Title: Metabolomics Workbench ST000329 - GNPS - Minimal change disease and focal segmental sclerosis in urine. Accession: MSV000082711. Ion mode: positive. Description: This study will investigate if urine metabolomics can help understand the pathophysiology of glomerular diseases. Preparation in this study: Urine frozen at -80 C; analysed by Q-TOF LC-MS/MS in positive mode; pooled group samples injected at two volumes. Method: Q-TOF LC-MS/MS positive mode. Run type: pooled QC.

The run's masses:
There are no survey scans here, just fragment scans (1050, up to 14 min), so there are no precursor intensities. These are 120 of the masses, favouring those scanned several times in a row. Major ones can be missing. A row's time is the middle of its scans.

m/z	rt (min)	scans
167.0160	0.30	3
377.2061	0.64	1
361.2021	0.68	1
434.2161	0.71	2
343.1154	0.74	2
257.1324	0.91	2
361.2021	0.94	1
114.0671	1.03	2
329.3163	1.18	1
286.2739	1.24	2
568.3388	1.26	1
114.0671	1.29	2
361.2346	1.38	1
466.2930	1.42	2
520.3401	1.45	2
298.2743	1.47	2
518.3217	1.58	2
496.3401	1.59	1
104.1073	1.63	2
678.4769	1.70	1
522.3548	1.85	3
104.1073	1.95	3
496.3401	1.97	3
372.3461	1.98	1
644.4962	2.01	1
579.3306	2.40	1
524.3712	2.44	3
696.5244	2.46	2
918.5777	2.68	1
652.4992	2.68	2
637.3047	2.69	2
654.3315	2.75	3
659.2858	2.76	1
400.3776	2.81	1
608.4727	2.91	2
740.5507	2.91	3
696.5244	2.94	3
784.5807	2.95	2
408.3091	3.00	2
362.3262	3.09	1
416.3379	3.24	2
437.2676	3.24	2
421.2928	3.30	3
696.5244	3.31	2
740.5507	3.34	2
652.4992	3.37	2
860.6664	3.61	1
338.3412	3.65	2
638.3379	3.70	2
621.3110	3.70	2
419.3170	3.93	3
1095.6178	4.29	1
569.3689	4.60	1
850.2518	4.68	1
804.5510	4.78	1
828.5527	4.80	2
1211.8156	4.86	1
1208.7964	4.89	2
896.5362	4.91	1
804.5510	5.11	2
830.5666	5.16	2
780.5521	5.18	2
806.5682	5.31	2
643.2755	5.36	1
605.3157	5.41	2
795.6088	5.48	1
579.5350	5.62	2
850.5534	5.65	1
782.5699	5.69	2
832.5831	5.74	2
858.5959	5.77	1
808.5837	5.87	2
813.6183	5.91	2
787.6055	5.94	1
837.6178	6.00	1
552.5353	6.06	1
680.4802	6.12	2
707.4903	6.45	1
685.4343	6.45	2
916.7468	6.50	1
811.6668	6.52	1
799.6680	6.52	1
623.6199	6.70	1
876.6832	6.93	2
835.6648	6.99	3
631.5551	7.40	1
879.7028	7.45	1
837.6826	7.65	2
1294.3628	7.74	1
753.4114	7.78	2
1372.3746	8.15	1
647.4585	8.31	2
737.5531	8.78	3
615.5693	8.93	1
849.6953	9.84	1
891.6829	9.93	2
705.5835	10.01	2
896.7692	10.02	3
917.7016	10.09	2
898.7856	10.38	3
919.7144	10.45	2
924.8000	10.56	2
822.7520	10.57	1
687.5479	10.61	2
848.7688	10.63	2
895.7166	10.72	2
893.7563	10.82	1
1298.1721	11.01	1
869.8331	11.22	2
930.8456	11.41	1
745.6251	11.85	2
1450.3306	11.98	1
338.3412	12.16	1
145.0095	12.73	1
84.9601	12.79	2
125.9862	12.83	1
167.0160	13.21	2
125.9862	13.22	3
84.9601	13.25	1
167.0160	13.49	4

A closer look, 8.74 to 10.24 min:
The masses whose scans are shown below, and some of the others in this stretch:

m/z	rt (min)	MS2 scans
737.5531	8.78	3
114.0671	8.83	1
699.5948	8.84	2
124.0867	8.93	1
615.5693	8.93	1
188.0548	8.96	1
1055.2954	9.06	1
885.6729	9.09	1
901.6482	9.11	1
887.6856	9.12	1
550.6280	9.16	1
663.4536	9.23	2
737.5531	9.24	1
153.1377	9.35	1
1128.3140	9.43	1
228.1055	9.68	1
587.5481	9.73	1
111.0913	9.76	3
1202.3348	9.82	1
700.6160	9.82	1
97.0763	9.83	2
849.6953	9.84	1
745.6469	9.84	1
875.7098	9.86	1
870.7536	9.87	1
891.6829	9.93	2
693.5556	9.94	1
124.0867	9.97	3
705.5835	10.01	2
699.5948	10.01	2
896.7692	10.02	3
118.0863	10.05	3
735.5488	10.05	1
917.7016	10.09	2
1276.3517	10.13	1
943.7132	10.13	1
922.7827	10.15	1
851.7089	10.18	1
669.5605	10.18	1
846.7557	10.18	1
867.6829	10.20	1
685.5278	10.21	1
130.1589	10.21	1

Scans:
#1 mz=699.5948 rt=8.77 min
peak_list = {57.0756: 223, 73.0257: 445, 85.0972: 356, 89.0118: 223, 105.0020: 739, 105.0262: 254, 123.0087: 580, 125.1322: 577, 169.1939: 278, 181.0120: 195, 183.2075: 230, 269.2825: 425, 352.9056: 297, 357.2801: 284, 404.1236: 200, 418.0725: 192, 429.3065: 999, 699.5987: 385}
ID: Formula: undetermined. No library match.

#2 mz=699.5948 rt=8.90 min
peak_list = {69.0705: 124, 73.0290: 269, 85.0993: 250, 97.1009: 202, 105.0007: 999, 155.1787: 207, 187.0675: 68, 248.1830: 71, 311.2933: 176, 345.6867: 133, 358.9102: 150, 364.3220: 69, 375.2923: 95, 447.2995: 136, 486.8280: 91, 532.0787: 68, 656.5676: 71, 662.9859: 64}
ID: Formula: undetermined. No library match.

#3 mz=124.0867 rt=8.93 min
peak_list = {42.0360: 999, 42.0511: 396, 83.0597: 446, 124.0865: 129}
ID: Tentative composition C6H10N3+. Much of the strong signal is not assigned to this ion.

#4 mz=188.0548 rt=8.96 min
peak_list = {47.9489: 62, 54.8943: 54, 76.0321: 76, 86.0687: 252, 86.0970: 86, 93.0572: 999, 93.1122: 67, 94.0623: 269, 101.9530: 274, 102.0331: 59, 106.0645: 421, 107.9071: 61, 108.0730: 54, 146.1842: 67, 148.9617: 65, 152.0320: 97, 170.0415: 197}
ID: Tentative formulas, best first: C7H10NO5+, score 0.55. Top candidate: [M+H]+ of C7H9NO5. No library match.

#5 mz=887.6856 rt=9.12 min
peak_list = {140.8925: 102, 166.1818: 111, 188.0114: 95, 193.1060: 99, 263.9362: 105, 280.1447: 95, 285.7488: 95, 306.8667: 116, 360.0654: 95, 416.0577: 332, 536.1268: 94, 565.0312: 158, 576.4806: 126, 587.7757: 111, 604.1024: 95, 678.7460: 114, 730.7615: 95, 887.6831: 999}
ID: Composition C59H92NaO4+; not identified further. This ion alone may not settle the call.

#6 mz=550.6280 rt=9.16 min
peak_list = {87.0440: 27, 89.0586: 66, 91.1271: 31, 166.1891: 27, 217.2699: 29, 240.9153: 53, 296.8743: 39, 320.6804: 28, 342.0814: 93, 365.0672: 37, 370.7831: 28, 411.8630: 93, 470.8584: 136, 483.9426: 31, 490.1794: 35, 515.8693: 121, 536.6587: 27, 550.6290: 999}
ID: Formula: undetermined. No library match.

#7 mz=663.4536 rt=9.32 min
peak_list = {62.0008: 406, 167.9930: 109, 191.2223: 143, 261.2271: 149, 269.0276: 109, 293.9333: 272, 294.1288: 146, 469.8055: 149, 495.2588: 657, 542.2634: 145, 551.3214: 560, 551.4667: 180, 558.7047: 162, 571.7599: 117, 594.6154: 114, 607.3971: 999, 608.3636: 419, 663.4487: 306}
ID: Tentative composition C42H64O4P+. Much of the strong signal is not assigned to this ion.

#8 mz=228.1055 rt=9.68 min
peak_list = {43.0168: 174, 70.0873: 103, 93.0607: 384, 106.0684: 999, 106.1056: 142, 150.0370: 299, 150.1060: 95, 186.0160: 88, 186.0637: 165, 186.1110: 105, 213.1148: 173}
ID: Tentative composition C11H18NO2S+. This spectrum alone may not be enough to confirm it. (p = 0.79).
Assigned peaks:
m/z 43.0168 C2H3O+ (loss of C9H15NOS)
m/z 106.0684 C4H12NS+ (loss of C7H6O2)
m/z 150.0370 C8H8NS+

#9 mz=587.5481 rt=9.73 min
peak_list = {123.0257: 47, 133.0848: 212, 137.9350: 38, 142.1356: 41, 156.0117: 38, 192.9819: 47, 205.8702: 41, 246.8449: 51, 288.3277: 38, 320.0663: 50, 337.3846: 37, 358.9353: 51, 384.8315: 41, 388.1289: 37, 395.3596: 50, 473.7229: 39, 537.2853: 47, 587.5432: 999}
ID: Tentative composition C36H72N2NaO2+. This ion alone may not settle the call.

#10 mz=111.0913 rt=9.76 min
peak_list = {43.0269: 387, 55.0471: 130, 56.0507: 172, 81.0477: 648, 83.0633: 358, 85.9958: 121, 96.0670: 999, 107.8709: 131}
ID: Composition C6H11N2+; not identified further. Much of the strong signal is not assigned to this ion.

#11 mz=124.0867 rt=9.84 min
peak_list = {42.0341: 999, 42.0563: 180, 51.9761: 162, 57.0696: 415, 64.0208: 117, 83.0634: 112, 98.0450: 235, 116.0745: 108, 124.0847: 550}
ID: Tentative formulas, best first: C6H10N3+, score 0.21. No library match.

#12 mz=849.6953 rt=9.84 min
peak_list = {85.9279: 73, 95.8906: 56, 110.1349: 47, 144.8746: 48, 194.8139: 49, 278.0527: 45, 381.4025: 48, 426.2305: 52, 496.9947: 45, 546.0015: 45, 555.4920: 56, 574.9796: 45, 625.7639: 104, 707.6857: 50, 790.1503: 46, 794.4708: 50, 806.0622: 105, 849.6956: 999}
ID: Composition C53H94NaO6+; not identified further. This ion alone may not settle the call.

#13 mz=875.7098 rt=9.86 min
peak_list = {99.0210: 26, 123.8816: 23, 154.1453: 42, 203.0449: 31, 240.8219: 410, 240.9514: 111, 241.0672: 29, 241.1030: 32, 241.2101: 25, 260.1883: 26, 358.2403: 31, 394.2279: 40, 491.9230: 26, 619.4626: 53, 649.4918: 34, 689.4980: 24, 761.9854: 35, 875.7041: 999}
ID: Composition C55H96NaO6+; not identified further. This ion alone may not settle the call.

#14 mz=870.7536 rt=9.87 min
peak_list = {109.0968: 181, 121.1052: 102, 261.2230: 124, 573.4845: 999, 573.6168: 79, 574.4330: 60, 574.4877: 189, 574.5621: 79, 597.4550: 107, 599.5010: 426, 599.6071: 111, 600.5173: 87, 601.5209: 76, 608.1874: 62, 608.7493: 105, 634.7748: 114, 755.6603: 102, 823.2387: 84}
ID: triacylglycerol; TG 52:5; C55H96O6; [M+NH4]+.
Assigned peaks:
m/z 573.4845 C37H65O4+
m/z 599.5010 C39H67O4+
m/z 599.6071 C42H79O+
m/z 600.5173 C35H70NO6+

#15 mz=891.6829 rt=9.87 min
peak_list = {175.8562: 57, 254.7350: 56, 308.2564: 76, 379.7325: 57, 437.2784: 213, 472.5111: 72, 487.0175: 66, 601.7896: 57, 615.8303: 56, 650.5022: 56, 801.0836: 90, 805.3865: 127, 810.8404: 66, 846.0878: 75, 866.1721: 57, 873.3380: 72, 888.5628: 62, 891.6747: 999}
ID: Appears at about the same time as scan 14, and together they fit one molecule, C55H96O6, as [M+NH4]+ there and [M+K]+ here. The ion is then C55H96KO6+.

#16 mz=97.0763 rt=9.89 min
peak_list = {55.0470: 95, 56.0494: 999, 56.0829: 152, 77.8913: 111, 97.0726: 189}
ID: Composition C5H9N2+; not identified further. (p = 0.96).
Assigned peaks:
m/z 56.0494 C3H6N+ (loss of C2H3N)

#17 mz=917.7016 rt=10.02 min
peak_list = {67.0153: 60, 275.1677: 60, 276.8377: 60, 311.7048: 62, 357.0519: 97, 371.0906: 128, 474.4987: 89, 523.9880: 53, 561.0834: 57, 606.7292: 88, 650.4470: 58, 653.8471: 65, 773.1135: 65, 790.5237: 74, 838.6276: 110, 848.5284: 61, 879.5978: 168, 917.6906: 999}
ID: Composition C57H98KO6+; not identified further. This ion alone may not settle the call.

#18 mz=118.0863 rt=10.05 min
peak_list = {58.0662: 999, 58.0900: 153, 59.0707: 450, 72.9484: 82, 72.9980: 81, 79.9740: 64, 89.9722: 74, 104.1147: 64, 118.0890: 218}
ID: Composition C5H12NO2+; not identified further.

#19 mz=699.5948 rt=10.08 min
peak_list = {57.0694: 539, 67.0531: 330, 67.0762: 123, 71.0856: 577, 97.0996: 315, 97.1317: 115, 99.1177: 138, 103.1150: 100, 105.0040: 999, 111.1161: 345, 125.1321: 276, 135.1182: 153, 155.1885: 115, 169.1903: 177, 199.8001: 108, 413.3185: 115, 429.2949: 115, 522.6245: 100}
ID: Formula: undetermined. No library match.

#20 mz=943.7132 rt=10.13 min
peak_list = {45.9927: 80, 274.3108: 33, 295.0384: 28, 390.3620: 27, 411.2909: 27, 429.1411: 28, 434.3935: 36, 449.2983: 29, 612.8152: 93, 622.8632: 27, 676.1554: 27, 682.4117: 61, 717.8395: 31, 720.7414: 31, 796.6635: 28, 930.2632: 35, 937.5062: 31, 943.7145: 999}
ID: Tentative composition C59H100KO6+. This ion alone may not settle the call.

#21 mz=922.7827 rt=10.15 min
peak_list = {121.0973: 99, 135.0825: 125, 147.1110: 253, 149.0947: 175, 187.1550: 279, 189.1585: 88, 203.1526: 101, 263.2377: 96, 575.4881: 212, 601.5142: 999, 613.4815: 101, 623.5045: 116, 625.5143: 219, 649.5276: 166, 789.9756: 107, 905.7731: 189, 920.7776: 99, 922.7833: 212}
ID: Tentative composition C59H104NO6+. (p = 0.80).
Assigned peaks:
m/z 149.0947 C10H13O+
m/z 575.4881 C36H65NO4+•
m/z 601.5142 C39H69O4+
m/z 613.4815 C39H65O5+
m/z 623.5045 C41H67O4+
m/z 625.5143 C41H69O4+
m/z 649.5276 C39H71NO6+•
m/z 922.7833 precursor

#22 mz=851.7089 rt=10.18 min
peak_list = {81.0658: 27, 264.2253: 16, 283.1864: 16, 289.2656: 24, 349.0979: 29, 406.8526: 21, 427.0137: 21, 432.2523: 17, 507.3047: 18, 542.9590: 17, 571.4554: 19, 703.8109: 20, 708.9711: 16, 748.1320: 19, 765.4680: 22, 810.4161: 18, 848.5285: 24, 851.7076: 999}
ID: Composition C53H96NaO6+; not identified further. This ion alone may not settle the call.

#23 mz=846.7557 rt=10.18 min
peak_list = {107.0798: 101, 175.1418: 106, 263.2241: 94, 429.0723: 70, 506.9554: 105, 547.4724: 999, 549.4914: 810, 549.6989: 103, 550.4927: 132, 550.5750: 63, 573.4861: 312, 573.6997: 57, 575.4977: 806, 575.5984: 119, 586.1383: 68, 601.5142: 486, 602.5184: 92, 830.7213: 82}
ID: Level 3: TG 50:3 | C53H96O6 | [M+NH4]+. Sum composition; the individual chains are not resolved.
Assigned peaks:
m/z 547.4724 C35H63O4+
m/z 573.4861 C37H65O4+
m/z 601.5142 C39H69O4+
m/z 830.7213 C52H96NO6+ (loss of CH4)

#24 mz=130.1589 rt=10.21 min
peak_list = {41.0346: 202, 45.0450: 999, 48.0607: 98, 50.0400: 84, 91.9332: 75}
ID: Composition C8H20N+; not identified further. Much of the strong signal is not assigned to this ion.

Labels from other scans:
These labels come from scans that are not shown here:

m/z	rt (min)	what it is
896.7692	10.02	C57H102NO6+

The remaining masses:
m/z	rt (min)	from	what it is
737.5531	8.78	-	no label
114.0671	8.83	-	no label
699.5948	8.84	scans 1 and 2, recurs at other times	no label (perhaps background, or a peak's tail)
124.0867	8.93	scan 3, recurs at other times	tentatively C6H10N3+ (the spectrum may be mixed) (perhaps background, or a peak's tail)
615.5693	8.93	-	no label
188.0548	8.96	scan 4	no label
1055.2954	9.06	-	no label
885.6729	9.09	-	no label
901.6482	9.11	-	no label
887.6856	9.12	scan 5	probably C59H92NaO4+
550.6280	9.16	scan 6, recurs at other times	no label (perhaps background, or a peak's tail)
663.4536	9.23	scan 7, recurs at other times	tentatively C42H64O4P+ (the spectrum may be mixed) (perhaps background, or a peak's tail)
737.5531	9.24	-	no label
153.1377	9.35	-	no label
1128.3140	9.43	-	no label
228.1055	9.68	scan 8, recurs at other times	tentatively C11H18NO2S+ (perhaps background, or a peak's tail)
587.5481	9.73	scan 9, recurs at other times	tentatively C36H72N2NaO2+ (perhaps background, or a peak's tail)
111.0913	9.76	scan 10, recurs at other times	probably C6H11N2+ (the spectrum may be mixed) (perhaps background, or a peak's tail)
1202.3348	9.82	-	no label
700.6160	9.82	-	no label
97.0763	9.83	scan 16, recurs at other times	C5H9N2+ (perhaps background, or a peak's tail)
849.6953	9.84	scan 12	probably C53H94NaO6+
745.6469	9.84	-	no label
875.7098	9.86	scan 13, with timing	probably [M+Na]+ of the molecule that gives 870.7536 (TG 52:5)
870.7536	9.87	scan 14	TG 52:5, C55H96O6 [M+NH4]+
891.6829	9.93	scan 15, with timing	probably [M+K]+ of the molecule that gives 870.7536 (TG 52:5)
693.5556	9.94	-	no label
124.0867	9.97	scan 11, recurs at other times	no label (perhaps background, or a peak's tail)
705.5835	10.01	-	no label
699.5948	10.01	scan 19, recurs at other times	no label (perhaps background, or a peak's tail)
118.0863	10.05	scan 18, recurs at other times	probably C5H12NO2+ (perhaps background, or a peak's tail)
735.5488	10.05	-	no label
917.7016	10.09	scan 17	probably C57H98KO6+
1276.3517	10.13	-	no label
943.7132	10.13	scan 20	tentatively C59H100KO6+
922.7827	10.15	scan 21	tentatively C59H104NO6+
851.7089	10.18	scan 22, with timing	probably [M+Na]+ of the molecule that gives 846.7557 (TG 50:3)
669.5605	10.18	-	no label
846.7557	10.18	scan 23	TG 50:3, C53H96O6 [M+NH4]+
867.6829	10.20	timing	probably [M+K]+ of the molecule that gives 846.7557 (TG 50:3)
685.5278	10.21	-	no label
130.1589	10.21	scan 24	probably C8H20N+ (the spectrum may be mixed)

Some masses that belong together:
- At 9.87 min, 3 masses probably come from one molecule, TG 52:5 (C55H96O6): 870.7536 [M+NH4]+, 875.7098 [M+Na]+ and 891.6829 [M+K]+.
- At 10.18 min, 3 masses probably come from one molecule, TG 50:3 (C53H96O6): 846.7557 [M+NH4]+, 851.7089 [M+Na]+ and 867.6829 [M+K]+.